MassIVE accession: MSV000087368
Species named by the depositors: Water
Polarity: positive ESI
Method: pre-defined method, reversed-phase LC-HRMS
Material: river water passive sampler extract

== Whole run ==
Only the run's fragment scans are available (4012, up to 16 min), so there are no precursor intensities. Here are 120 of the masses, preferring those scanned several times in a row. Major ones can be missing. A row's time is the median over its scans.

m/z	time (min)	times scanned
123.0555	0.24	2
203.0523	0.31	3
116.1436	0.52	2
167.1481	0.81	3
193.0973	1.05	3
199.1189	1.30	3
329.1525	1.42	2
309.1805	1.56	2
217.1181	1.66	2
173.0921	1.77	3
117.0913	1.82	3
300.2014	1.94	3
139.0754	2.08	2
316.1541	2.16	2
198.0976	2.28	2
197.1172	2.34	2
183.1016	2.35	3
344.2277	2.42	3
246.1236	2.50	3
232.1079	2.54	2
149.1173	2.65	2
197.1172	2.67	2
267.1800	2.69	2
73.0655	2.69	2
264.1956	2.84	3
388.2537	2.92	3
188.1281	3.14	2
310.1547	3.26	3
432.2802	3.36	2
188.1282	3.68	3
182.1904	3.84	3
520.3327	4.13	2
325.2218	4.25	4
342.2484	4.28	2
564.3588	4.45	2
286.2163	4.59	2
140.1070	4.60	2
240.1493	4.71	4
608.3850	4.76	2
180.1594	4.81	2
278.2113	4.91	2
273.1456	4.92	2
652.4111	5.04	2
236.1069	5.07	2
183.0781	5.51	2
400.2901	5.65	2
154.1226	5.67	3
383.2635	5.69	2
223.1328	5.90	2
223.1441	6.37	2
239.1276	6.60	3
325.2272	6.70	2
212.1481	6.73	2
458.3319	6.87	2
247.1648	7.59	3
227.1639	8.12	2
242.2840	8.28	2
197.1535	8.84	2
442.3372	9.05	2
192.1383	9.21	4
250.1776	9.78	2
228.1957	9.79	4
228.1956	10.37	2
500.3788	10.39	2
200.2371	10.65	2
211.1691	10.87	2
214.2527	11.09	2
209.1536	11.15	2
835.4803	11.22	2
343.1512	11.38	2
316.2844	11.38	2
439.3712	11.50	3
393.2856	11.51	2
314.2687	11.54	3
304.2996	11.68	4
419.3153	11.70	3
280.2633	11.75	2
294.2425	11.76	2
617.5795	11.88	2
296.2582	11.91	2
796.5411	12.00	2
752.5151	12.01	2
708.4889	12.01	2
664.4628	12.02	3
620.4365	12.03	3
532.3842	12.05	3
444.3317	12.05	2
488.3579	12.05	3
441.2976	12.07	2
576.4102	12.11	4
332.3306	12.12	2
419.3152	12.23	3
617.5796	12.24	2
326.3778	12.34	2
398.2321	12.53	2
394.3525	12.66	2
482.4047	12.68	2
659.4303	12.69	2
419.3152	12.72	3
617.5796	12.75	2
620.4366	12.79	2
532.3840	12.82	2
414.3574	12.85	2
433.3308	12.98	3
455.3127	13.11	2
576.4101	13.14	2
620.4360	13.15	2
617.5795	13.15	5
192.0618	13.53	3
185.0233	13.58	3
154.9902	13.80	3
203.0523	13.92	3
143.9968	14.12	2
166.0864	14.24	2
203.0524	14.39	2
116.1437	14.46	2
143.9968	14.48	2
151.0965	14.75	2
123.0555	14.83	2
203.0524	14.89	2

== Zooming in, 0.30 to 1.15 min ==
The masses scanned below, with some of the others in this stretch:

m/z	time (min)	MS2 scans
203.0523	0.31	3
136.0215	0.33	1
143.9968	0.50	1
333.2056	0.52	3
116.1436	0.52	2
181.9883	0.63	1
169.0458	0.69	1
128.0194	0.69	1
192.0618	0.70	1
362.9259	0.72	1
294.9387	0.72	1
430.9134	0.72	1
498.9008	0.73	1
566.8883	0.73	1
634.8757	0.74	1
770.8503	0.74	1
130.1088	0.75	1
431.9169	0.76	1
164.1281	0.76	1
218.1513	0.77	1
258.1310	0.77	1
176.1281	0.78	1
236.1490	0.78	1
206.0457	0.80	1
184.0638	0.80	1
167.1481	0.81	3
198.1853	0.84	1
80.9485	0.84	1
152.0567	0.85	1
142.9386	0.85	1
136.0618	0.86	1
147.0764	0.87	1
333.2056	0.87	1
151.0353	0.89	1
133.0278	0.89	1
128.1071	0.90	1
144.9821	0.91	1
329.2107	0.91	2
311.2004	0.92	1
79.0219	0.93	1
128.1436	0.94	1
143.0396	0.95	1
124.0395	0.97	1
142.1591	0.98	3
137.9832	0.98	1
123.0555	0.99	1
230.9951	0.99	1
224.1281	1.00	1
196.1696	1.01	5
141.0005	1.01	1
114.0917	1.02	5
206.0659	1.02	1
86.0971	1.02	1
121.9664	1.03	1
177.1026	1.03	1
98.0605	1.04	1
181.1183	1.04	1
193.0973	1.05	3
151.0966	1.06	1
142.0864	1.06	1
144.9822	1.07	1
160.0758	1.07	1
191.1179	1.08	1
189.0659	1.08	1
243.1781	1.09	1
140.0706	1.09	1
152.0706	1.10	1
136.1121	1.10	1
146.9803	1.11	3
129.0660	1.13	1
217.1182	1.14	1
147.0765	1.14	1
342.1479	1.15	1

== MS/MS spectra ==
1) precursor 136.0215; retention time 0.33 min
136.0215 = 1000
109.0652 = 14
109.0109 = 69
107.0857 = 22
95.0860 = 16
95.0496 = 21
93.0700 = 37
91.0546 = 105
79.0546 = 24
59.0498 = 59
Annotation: Best ion formula, uncertain: C7H6NS+.

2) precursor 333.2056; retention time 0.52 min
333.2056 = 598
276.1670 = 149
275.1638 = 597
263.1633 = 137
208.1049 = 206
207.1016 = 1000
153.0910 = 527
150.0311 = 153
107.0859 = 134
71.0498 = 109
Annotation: C20H29O4+; most likely C20H28O4 as [M+H]+. No structure assigned.
Possible structures for C20H28O4 [M+H]+ (probability):
- 53% Cannabichromanon, CCCCCc1cc(O)c2c(c1)OC(C)(C)C(CCC(C)=O)C2=O
- 47% none of these
Annotated peaks:
- 333.2056 precursor
- 207.1016 C12H15O3+ (loss of C8H14O)
- 153.0910 C9H13O2+ (loss of C11H16O2)
- 150.0311 C8H6O3+•
- 107.0859 C8H11+
- 71.0498 C4H7O+

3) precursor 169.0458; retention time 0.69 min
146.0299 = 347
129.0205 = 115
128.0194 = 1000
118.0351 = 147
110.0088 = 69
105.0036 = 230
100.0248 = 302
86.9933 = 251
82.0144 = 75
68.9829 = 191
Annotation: Likely magnesium adduct ion: MgC5H9N2O3+.

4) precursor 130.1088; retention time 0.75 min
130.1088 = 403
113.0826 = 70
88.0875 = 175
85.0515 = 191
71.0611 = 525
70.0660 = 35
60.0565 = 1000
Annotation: C4H12N5+; most likely C4H11N5 as [M+H]+. No structure assigned.
Annotated peaks:
- 130.1088 precursor
- 113.0826 C4H9N4+ (loss of NH3)
- 88.0875 C3H10N3+ (loss of CH2N2)
- 71.0611 C3H7N2+ (loss of CH5N3)

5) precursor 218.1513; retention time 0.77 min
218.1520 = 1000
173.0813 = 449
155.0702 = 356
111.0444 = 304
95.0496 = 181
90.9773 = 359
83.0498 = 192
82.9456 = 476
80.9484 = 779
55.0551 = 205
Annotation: The ion is C12H21NNaO+. This ion alone may not settle the call.

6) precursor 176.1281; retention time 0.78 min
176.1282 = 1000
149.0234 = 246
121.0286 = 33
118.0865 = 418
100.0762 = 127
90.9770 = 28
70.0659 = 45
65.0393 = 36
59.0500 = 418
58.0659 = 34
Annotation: The ion is C8H18NO3+.
Annotated peaks:
- 176.1282 precursor
- 118.0865 C5H12NO2+ (loss of C3H6O)
- 100.0762 C5H10NO+ (loss of C3H8O2)
- 70.0659 C4H8N+ (loss of C4H10O3)
- 65.0393 C5H5+
- 59.0500 C3H7O+ (loss of C5H11NO2)
- 58.0659 C3H8N+ (loss of C5H10O3)

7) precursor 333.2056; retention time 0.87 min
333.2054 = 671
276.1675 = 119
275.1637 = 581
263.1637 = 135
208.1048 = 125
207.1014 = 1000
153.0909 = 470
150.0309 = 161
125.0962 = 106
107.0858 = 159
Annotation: C20H29O4+; most likely C20H28O4 as [M+H]+. No structure assigned.
Possible structures for C20H28O4 [M+H]+ (probability):
- 53% Cannabichromanon, CCCCCc1cc(O)c2c(c1)OC(C)(C)C(CCC(C)=O)C2=O
- 47% none of these
Annotated peaks:
- 333.2054 precursor
- 207.1014 C12H15O3+ (loss of C8H14O)
- 153.0909 C9H13O2+ (loss of C11H16O2)
- 150.0309 C8H6O3+•
- 125.0962 C8H13O+
- 107.0858 C8H11+

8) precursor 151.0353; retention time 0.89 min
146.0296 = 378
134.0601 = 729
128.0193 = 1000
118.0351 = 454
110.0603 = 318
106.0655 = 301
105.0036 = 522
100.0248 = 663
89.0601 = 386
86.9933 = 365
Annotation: Likely magnesium adduct ion: MgC5H7N2O2+. This scan alone may not settle the call.

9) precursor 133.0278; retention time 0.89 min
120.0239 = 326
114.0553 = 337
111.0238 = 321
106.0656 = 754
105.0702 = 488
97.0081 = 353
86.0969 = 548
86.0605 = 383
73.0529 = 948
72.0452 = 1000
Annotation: Precursor loses 2 H2O to 97.0081. Small ions: 86.0605 C4H8NO+. Formula: undetermined. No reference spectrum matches.

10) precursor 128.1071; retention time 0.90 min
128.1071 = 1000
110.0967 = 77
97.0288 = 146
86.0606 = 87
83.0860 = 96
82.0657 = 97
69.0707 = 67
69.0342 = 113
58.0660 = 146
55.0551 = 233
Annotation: The ion is C7H14NO+.
Annotated peaks:
- 128.1071 precursor
- 110.0967 C7H12N+ (loss of H2O)
- 86.0606 C4H8NO+ (loss of C3H6)
- 83.0860 C6H11+ (loss of CH3NO)
- 82.0657 C5H8N+ (loss of C2H6O)
- 69.0707 C5H9+ (loss of C2H5NO)
- 69.0342 C4H5O+ (loss of C3H9N)
- 58.0660 C3H8N+ (loss of C4H6O)
- 55.0551 C4H7+ (loss of C3H7NO)

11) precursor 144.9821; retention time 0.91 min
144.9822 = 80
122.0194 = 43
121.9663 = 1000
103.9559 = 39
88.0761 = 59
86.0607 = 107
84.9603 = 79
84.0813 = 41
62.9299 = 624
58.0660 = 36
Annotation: Likely iron adduct ion: FeC3H7NO2+.

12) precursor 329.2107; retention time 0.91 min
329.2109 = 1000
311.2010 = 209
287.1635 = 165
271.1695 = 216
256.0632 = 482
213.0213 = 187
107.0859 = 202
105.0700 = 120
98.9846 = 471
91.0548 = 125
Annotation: C21H29O3+; most likely C21H28O3 as [M+H]+. No structure assigned.
Possible structures for C21H28O3 [M+H]+ (probability):
- 11% CCCCCc1cc(O)c2c(c1)OC(C)(C)C1=C2CC(C)CC1=O
- 5% CCCCCc1cc(O)c2c(c1)OC(C)(C)C1=C2C(=O)C(C)CC1
- 84% none of these
Annotated peaks:
- 329.2109 precursor
- 311.2010 C21H27O2+ (loss of H2O)
- 271.1695 C18H23O2+ (loss of C3H6O)
- 107.0859 C8H11+
- 105.0700 C8H9+
- 91.0548 C7H7+

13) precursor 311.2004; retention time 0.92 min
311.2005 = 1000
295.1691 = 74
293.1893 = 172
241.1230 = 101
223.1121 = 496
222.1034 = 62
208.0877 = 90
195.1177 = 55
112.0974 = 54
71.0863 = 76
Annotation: Likely Cannabinol, CCCCCc1cc(O)c2c(c1)OC(C)(C)c1ccc(C)cc1-2 or a close isomer (C21H26O2, [M+H]+).
Possible structures for C21H26O2 [M+H]+ (probability):
- 38% Cannabinol, CCCCCc1cc(O)c2c(c1)OC(C)(C)c1ccc(C)cc1-2
- 5% Cannabinodiol, C=C(C)c1ccc(C)cc1-c1c(O)cc(CCCCC)cc1O
- 57% none of these
Annotated peaks:
- 311.2005 precursor
- 295.1691 C20H23O2+ (loss of CH4)
- 241.1230 C16H17O2+ (loss of C5H10)
- 223.1121 C16H15O+ (loss of C5H12O)
- 195.1177 C15H15+ (loss of C6H12O2)
- 71.0863 C5H11+

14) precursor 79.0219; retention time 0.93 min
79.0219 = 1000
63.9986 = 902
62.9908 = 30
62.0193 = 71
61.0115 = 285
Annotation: Best ion formula, uncertain: C2H7OS+.
Possible structures for C2H6OS [M+H]+ (probability):
- 31% Dimethyl sulfoxide, C[S+](C)[O-]
- 4% 2-Mercaptoethanol, OCCS
- 65% none of these
Annotated peaks:
- 79.0219 precursor
- 61.0115 C2H5S+ (loss of H2O)

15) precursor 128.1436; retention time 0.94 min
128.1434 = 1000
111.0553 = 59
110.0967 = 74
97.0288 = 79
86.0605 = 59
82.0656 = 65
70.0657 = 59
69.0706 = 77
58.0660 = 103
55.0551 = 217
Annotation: Best ion formula, uncertain: C8H18N+.
Annotated peaks:
- 128.1434 precursor
- 70.0657 C4H8N+ (loss of C4H10)
- 69.0706 C5H9+ (loss of C3H9N)
- 58.0660 C3H8N+ (loss of C5H10)
- 55.0551 C4H7+ (loss of C4H11N)

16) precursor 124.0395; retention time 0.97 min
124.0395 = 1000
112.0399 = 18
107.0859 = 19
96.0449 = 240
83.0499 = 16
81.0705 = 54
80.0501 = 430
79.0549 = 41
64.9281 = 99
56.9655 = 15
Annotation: Tentatively nicotinic acid, O=C(O)c1cccnc1 (C6H5NO2, [M+H]+). This scan alone may not settle the call.
Possible structures for C6H5NO2 [M+H]+ (probability):
- 56% nicotinic acid, O=C(O)c1cccnc1
- 9% Isonicotinic acid, O=C(O)c1ccncc1
- 4% 1,4-dihydrofuro[3,4-b]pyrrol-6-one, O=C1OCc2cc[nH]c21
- 31% none of these
Annotated peaks:
- 124.0395 precursor
- 96.0449 C5H6NO+ (loss of CO)
- 80.0501 C5H6N+ (loss of CO2)

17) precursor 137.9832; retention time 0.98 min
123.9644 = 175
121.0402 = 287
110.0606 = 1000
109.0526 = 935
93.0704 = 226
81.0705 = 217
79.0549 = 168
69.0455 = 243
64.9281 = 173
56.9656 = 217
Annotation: Formula: undetermined. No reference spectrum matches.

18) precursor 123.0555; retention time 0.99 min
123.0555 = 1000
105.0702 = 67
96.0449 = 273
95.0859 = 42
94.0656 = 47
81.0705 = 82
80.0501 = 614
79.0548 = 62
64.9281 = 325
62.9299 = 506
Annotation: [M+H]+ of C6H6N2O, probably Nicotinamide, NC(=O)c1cccnc1.

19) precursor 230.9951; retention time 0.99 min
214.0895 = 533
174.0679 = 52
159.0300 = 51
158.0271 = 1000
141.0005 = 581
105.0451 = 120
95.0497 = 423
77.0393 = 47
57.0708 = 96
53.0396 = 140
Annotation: Small ions: 95.0497 C6H7O+. Formula: undetermined. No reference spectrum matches.

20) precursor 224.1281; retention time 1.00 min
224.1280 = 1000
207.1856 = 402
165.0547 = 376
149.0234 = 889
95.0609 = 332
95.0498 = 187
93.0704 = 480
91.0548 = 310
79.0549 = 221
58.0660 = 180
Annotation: Best ion formula, uncertain: C12H18NO3+.
Annotated peaks:
- 224.1280 precursor
- 165.0547 C9H9O3+ (loss of C3H9N)
- 95.0498 C6H7O+ (loss of C6H11NO2)
- 93.0704 C7H9+ (loss of C5H9NO3)
- 91.0548 C7H7+ (loss of C5H11NO3)
- 79.0549 C6H7+ (loss of C6H11NO3)
- 58.0660 C3H8N+ (loss of C9H10O3)

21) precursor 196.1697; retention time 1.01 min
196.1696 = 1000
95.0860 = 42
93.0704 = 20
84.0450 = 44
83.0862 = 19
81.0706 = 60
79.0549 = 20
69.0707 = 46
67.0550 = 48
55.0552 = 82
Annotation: C12H22NO+; most likely C12H21NO as [M+H]+. No structure assigned.
Possible structures for C12H21NO [M+H]+ (probability):
- 17% 5-[(E)-oct-1-enyl]pyrrolidin-2-one, CCCCCCC=CC1CCC(=O)N1
- 83% none of these
Annotated peaks:
- 196.1696 precursor
- 95.0860 C7H11+ (loss of C5H11NO)
- 93.0704 C7H9+ (loss of C5H13NO)
- 84.0450 C4H6NO+ (loss of C8H16)
- 83.0862 C6H11+ (loss of C6H11NO)
- 81.0706 C6H9+ (loss of C6H13NO)
- 79.0549 C6H7+ (loss of C6H15NO)
- 69.0707 C5H9+ (loss of C7H13NO)
- 67.0550 C5H7+ (loss of C7H15NO)
- 55.0552 C4H7+ (loss of C8H15NO)

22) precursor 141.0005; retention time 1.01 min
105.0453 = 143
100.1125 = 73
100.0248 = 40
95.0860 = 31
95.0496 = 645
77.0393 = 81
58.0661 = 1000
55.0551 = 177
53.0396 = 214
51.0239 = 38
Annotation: The ion is C6H5O2S+. This ion alone may not settle the call. Much of the strong signal is not assigned to this ion.

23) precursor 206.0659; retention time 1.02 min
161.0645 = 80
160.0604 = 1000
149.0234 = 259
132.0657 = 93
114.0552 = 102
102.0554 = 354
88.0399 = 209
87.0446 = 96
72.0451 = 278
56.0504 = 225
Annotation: C7H12NO6+; most likely C7H11NO6 as [M+H]+. No structure assigned.
Possible structures for C7H11NO6 [M+H]+ (probability):
- 18% 2-[bis(carboxymethyl)amino]propanoic acid, CC(C(=O)O)N(CC(=O)O)CC(=O)O
- 4% CC(=CN(CC(=O)O)CC(=O)O)OO
- 78% none of these
Annotated peaks:
- 160.0604 C6H10NO4+ (loss of CH2O2)
- 132.0657 C5H10NO3+ (loss of C2H2O3)
- 114.0552 C5H8NO2+ (loss of C2H4O4)
- 102.0554 C4H8NO2+ (loss of C3H4O4)
- 88.0399 C3H6NO2+ (loss of C4H6O4)
- 87.0446 C4H7O2+ (loss of C3H5NO4)
- 72.0451 C3H6NO+ (loss of C4H6O5)
- 56.0504 C3H6N+ (loss of C4H6O6)

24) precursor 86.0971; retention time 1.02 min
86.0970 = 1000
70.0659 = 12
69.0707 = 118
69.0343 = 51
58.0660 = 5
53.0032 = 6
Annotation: Best ion formula, uncertain: C5H12N+.
Annotated peaks:
- 86.0970 precursor
- 70.0659 C4H8N+ (loss of CH4)
- 69.0707 C5H9+ (loss of NH3)
- 58.0660 C3H8N+ (loss of C2H4)

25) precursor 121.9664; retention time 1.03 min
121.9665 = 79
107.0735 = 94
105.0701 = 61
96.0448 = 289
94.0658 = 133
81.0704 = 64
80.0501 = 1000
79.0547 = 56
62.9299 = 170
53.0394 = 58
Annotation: Formula: undetermined. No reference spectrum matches.

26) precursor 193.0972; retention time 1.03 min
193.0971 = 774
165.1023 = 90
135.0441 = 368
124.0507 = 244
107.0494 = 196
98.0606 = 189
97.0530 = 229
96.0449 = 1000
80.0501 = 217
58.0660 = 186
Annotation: The ion is C10H13N2O2+.
Annotated peaks:
- 193.0971 precursor
- 165.1023 C9H13N2O+ (loss of CO)
- 135.0441 C8H7O2+ (loss of C2H6N2)
- 107.0494 C7H7O+ (loss of C3H6N2O)
- 98.0606 C5H8NO+ (loss of C5H5NO)
- 96.0449 C5H6NO+ (loss of C5H7NO)
- 80.0501 C5H6N+ (loss of C5H7NO2)
- 58.0660 C3H8N+ (loss of C7H5NO2)

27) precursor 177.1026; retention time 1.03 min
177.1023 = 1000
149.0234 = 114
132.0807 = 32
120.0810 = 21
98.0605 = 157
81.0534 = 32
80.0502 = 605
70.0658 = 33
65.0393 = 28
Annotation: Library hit: cotinine; C10H12N2O; [M+H]+; CN1C(=O)CCC1c1cccnc1.
Annotated peaks:
- 177.1023 precursor
- 120.0810 C8H10N+ (loss of C2H3NO)
- 98.0605 C5H8NO+ (loss of C5H5N)
- 80.0502 C5H6N+ (loss of C5H7NO)
- 70.0658 C4H8N+ pyrrolinium (proline/pyrrolidine immonium)

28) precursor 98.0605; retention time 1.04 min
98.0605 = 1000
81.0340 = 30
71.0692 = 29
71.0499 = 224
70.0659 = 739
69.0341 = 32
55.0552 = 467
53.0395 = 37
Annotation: Precursor loses HCN to 71.0499, CO to 70.0659, HNCO to 55.0552. Formula: undetermined. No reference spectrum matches.

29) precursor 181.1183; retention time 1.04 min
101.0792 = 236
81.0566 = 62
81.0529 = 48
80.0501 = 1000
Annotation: Candidate ion formulas, none certain: C6H17N2O4+, score 0.30. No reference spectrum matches.

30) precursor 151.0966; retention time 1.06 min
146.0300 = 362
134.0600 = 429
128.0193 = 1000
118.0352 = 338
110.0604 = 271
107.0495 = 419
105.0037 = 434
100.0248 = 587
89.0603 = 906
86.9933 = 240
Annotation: Best ion formula, uncertain: C6H15O4+. Much of the strong signal is not assigned to this ion.

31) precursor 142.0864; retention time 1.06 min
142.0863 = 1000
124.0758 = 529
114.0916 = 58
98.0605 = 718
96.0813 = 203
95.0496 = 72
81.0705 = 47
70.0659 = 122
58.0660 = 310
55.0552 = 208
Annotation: C7H12NO2+; most likely C7H11NO2 as [M+H]+. No structure assigned.
Annotated peaks:
- 142.0863 precursor
- 124.0758 C7H10NO+ (loss of H2O)
- 114.0916 C6H12NO+ (loss of CO)
- 98.0605 C5H8NO+ (loss of C2H4O)
- 96.0813 C6H10N+ (loss of CH2O2)
- 95.0496 C6H7O+ (loss of CH5NO)
- 81.0705 C6H9+ (loss of CH3NO2)
- 70.0659 C4H8N+ (loss of C3H4O2)
- 58.0660 C3H8N+ (loss of C4H4O2)
- 55.0552 C4H7+ (loss of C3H5NO2)

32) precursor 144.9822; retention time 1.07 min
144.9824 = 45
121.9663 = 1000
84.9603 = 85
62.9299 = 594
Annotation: Likely inorganic or metal-containing ion.

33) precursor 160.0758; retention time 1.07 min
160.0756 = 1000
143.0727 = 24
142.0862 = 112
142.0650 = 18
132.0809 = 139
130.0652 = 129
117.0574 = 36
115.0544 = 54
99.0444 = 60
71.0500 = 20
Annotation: C10H10NO+; most likely C10H9NO as [M+H]+. No structure assigned.
Annotated peaks:
- 160.0756 precursor
- 143.0727 C10H9N+•
- 142.0650 C10H8N+ (loss of H2O)
- 132.0809 C9H10N+ (loss of CO)
- 130.0652 C9H8N+ (loss of CH2O)
- 117.0574 C8H7N+•
- 115.0544 C9H7+ (loss of CH3NO)
- 71.0500 C4H7O+ (loss of C6H3N)

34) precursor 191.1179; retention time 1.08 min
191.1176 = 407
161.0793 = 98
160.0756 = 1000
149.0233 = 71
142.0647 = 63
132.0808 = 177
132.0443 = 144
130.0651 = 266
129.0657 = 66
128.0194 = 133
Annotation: C11H15N2O+; most likely C11H14N2O as [M+H]+. No structure assigned.
Possible structures for C11H14N2O [M+H]+ (probability):
- 38% alline, CN1CCC2(O)c3ccccc3NC12
- 8% N-Methylserotonin, CNCCc1c[nH]c2ccc(O)cc12
- 7% Cytisine, O=c1cccc2n1CC1CNCC2C1
- 3% Norpsilocin, CNCCc1c[nH]c2cccc(O)c12
- 44% none of these
Annotated peaks:
- 191.1176 precursor
- 160.0756 C10H10NO+ (loss of CH5N)
- 142.0647 C10H8N+
- 132.0808 C9H10N+ (loss of C2H5NO)
- 132.0443 C8H6NO+ (loss of C3H9N)
- 130.0651 C9H8N+ (loss of C2H7NO)

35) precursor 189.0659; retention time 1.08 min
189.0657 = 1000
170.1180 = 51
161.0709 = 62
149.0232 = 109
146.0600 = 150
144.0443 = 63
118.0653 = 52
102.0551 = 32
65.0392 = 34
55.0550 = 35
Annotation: Best ion formula, uncertain: C10H9N2O2+.
Possible structures for C10H8N2O2 [M+H]+ (probability):
- 13% 1,3-bis(isocyanatomethyl)benzene, O=C=NCc1cccc(CN=C=O)c1
- 87% none of these
Annotated peaks:
- 189.0657 precursor
- 161.0709 C9H9N2O+ (loss of CO)
- 146.0600 C9H8NO+ (loss of HNCO)
- 144.0443 C9H6NO+ (loss of CH3NO)
- 118.0653 C8H8N+ (loss of C2HNO2)
- 65.0392 C5H5+ (loss of C5H4N2O2)

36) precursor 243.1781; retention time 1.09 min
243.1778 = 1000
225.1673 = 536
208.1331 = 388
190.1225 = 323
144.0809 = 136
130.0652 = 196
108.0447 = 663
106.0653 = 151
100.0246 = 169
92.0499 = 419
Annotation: Precursor loses H2O to 225.1673. Formula: undetermined. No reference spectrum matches.

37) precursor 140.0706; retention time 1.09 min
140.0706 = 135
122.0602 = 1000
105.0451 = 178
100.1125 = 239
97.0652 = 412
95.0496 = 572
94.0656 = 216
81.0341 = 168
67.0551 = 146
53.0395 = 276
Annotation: C7H10NO2+; most likely C7H9NO2 as [M+H]+. No structure assigned.
Possible structures for C7H9NO2 [M+H]+ (probability):
- 26% 4-[amino(hydroxy)methyl]phenol, NC(O)c1ccc(O)cc1
- 74% none of these
Annotated peaks:
- 140.0706 precursor
- 122.0602 C7H8NO+ (loss of H2O)
- 97.0652 C6H9O+ (loss of HNCO)
- 95.0496 C6H7O+ (loss of CH3NO)
- 94.0656 C6H8N+ (loss of CH2O2)
- 81.0341 C5H5O+ (loss of C2H5NO)
- 67.0551 C5H7+ (loss of C2H3NO2)
- 53.0395 C4H5+ (loss of C3H5NO2)

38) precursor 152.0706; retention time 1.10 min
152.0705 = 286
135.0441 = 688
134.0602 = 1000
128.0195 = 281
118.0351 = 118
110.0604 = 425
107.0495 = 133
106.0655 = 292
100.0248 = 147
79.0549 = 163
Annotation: The ion is C8H10NO2+.
Annotated peaks:
- 152.0705 precursor
- 135.0441 C8H7O2+ (loss of NH3)
- 134.0602 C8H8NO+ (loss of H2O)
- 110.0604 C6H8NO+ (loss of C2H2O)
- 107.0495 C7H7O+ (loss of CH3NO)
- 106.0655 C7H8N+ (loss of CH2O2)
- 79.0549 C6H7+ (loss of C2H3NO2)

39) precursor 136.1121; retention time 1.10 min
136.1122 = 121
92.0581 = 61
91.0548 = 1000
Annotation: The ion is C9H14N+.
Annotated peaks:
- 136.1122 precursor
- 91.0548 C7H7+ (loss of C2H7N)

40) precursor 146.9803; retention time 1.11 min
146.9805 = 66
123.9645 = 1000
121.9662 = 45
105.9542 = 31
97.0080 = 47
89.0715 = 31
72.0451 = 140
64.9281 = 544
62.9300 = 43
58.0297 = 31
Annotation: Likely inorganic or metal-containing ion.

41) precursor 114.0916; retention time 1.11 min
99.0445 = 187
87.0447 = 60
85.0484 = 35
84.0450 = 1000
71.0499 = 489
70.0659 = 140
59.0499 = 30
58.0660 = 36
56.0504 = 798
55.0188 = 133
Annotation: C6H12NO+; most likely C6H11NO as [M+H]+. No structure assigned.
Annotated peaks:
- 84.0450 C4H6NO+ (loss of C2H6)
- 71.0499 C4H7O+ (loss of C2H5N)
- 70.0659 C4H8N+ (loss of C2H4O)
- 56.0504 C3H6N+ (loss of C3H6O)
- 55.0188 C3H3O+ (loss of C3H9N)

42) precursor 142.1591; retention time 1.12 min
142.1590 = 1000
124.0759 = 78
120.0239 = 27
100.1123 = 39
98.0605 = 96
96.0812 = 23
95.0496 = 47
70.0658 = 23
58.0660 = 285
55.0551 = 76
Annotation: The ion is C9H20N+.
Annotated peaks:
- 142.1590 precursor
- 100.1123 C6H14N+ (loss of C3H6)
- 70.0658 C4H8N+ (loss of C5H12)
- 58.0660 C3H8N+ (loss of C6H12)
- 55.0551 C4H7+ (loss of C5H13N)

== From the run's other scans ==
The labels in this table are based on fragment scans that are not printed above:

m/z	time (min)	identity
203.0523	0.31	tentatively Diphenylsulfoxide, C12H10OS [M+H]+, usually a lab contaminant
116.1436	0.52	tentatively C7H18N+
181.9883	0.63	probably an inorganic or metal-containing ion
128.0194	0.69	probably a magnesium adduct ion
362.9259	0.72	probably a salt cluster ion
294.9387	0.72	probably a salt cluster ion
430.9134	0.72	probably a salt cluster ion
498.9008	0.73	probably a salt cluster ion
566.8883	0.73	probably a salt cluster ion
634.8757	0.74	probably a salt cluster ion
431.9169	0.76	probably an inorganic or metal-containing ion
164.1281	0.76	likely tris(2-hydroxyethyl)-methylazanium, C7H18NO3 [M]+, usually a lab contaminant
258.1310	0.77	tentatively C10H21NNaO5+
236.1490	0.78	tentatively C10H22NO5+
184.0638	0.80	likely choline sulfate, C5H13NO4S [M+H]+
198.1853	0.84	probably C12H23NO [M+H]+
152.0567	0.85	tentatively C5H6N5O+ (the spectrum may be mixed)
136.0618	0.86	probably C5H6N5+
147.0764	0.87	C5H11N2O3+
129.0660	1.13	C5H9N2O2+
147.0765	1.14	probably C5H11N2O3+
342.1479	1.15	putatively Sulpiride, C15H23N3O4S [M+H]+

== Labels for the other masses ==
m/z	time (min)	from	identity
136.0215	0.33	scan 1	tentatively C7H6NS+
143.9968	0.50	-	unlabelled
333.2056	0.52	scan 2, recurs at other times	probably C20H28O4 [M+H]+ (perhaps background, or a peak's tail)
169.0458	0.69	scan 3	probably a magnesium adduct ion
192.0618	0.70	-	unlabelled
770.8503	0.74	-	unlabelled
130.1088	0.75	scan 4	probably C4H11N5 [M+H]+
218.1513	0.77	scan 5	probably C12H21NNaO+
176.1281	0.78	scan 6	C8H18NO3+
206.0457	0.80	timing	probably [M+Na]+ of the molecule that gives 184.0638 (likely choline sulfate)
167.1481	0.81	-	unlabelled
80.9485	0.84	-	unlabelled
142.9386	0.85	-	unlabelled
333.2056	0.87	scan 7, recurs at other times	probably C20H28O4 [M+H]+ (perhaps background, or a peak's tail)
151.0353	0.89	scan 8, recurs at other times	probably a magnesium adduct ion (perhaps background, or a peak's tail)
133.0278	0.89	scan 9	unlabelled
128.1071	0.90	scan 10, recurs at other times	C7H14NO+ (perhaps background, or a peak's tail)
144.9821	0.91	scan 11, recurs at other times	probably an iron adduct ion (perhaps background, or a peak's tail)
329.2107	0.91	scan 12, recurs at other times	probably C21H28O3 [M+H]+ (perhaps background, or a peak's tail)
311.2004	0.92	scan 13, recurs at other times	likely Cannabinol or an isomer, C21H26O2 [M+H]+ (perhaps background, or a peak's tail)
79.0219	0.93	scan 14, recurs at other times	tentatively C2H7OS+ (perhaps background, or a peak's tail)
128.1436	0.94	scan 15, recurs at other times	tentatively C8H18N+ (perhaps background, or a peak's tail)
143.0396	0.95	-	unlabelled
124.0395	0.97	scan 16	tentatively nicotinic acid, C6H5NO2 [M+H]+
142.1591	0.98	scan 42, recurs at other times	C9H20N+ (perhaps background, or a peak's tail)
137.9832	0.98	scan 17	unlabelled
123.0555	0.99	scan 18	likely Nicotinamide, C6H6N2O [M+H]+
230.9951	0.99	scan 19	unlabelled
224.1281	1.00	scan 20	tentatively C12H18NO3+
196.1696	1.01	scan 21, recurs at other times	probably C12H21NO [M+H]+ (perhaps background, or a peak's tail)
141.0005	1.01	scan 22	probably C6H5O2S+ (the spectrum may be mixed)
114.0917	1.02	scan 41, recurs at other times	probably C6H11NO [M+H]+ (perhaps background, or a peak's tail)
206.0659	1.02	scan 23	probably C7H11NO6 [M+H]+
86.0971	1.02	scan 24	tentatively C5H12N+
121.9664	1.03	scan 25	unlabelled
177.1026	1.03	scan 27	putatively cotinine, C10H12N2O [M+H]+
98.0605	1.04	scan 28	unlabelled
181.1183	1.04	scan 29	unlabelled
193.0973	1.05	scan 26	C10H13N2O2+
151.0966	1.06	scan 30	tentatively C6H15O4+ (the spectrum may be mixed)
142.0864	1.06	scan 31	probably C7H11NO2 [M+H]+
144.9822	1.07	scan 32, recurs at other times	probably an inorganic or metal-containing ion (perhaps background, or a peak's tail)
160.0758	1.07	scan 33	probably C10H9NO [M+H]+
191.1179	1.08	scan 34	probably C11H14N2O [M+H]+
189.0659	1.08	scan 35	tentatively C10H9N2O2+
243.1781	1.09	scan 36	unlabelled
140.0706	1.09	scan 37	probably C7H9NO2 [M+H]+
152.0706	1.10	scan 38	C8H10NO2+
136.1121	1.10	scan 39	C9H14N+
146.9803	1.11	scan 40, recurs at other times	probably an inorganic or metal-containing ion (perhaps background, or a peak's tail)
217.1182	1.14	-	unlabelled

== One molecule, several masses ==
- At 0.80 min, 2 masses probably come from one molecule, likely choline sulfate (C5H13NO4S): 184.0638 [M+H]+ and 206.0457 [M+Na]+.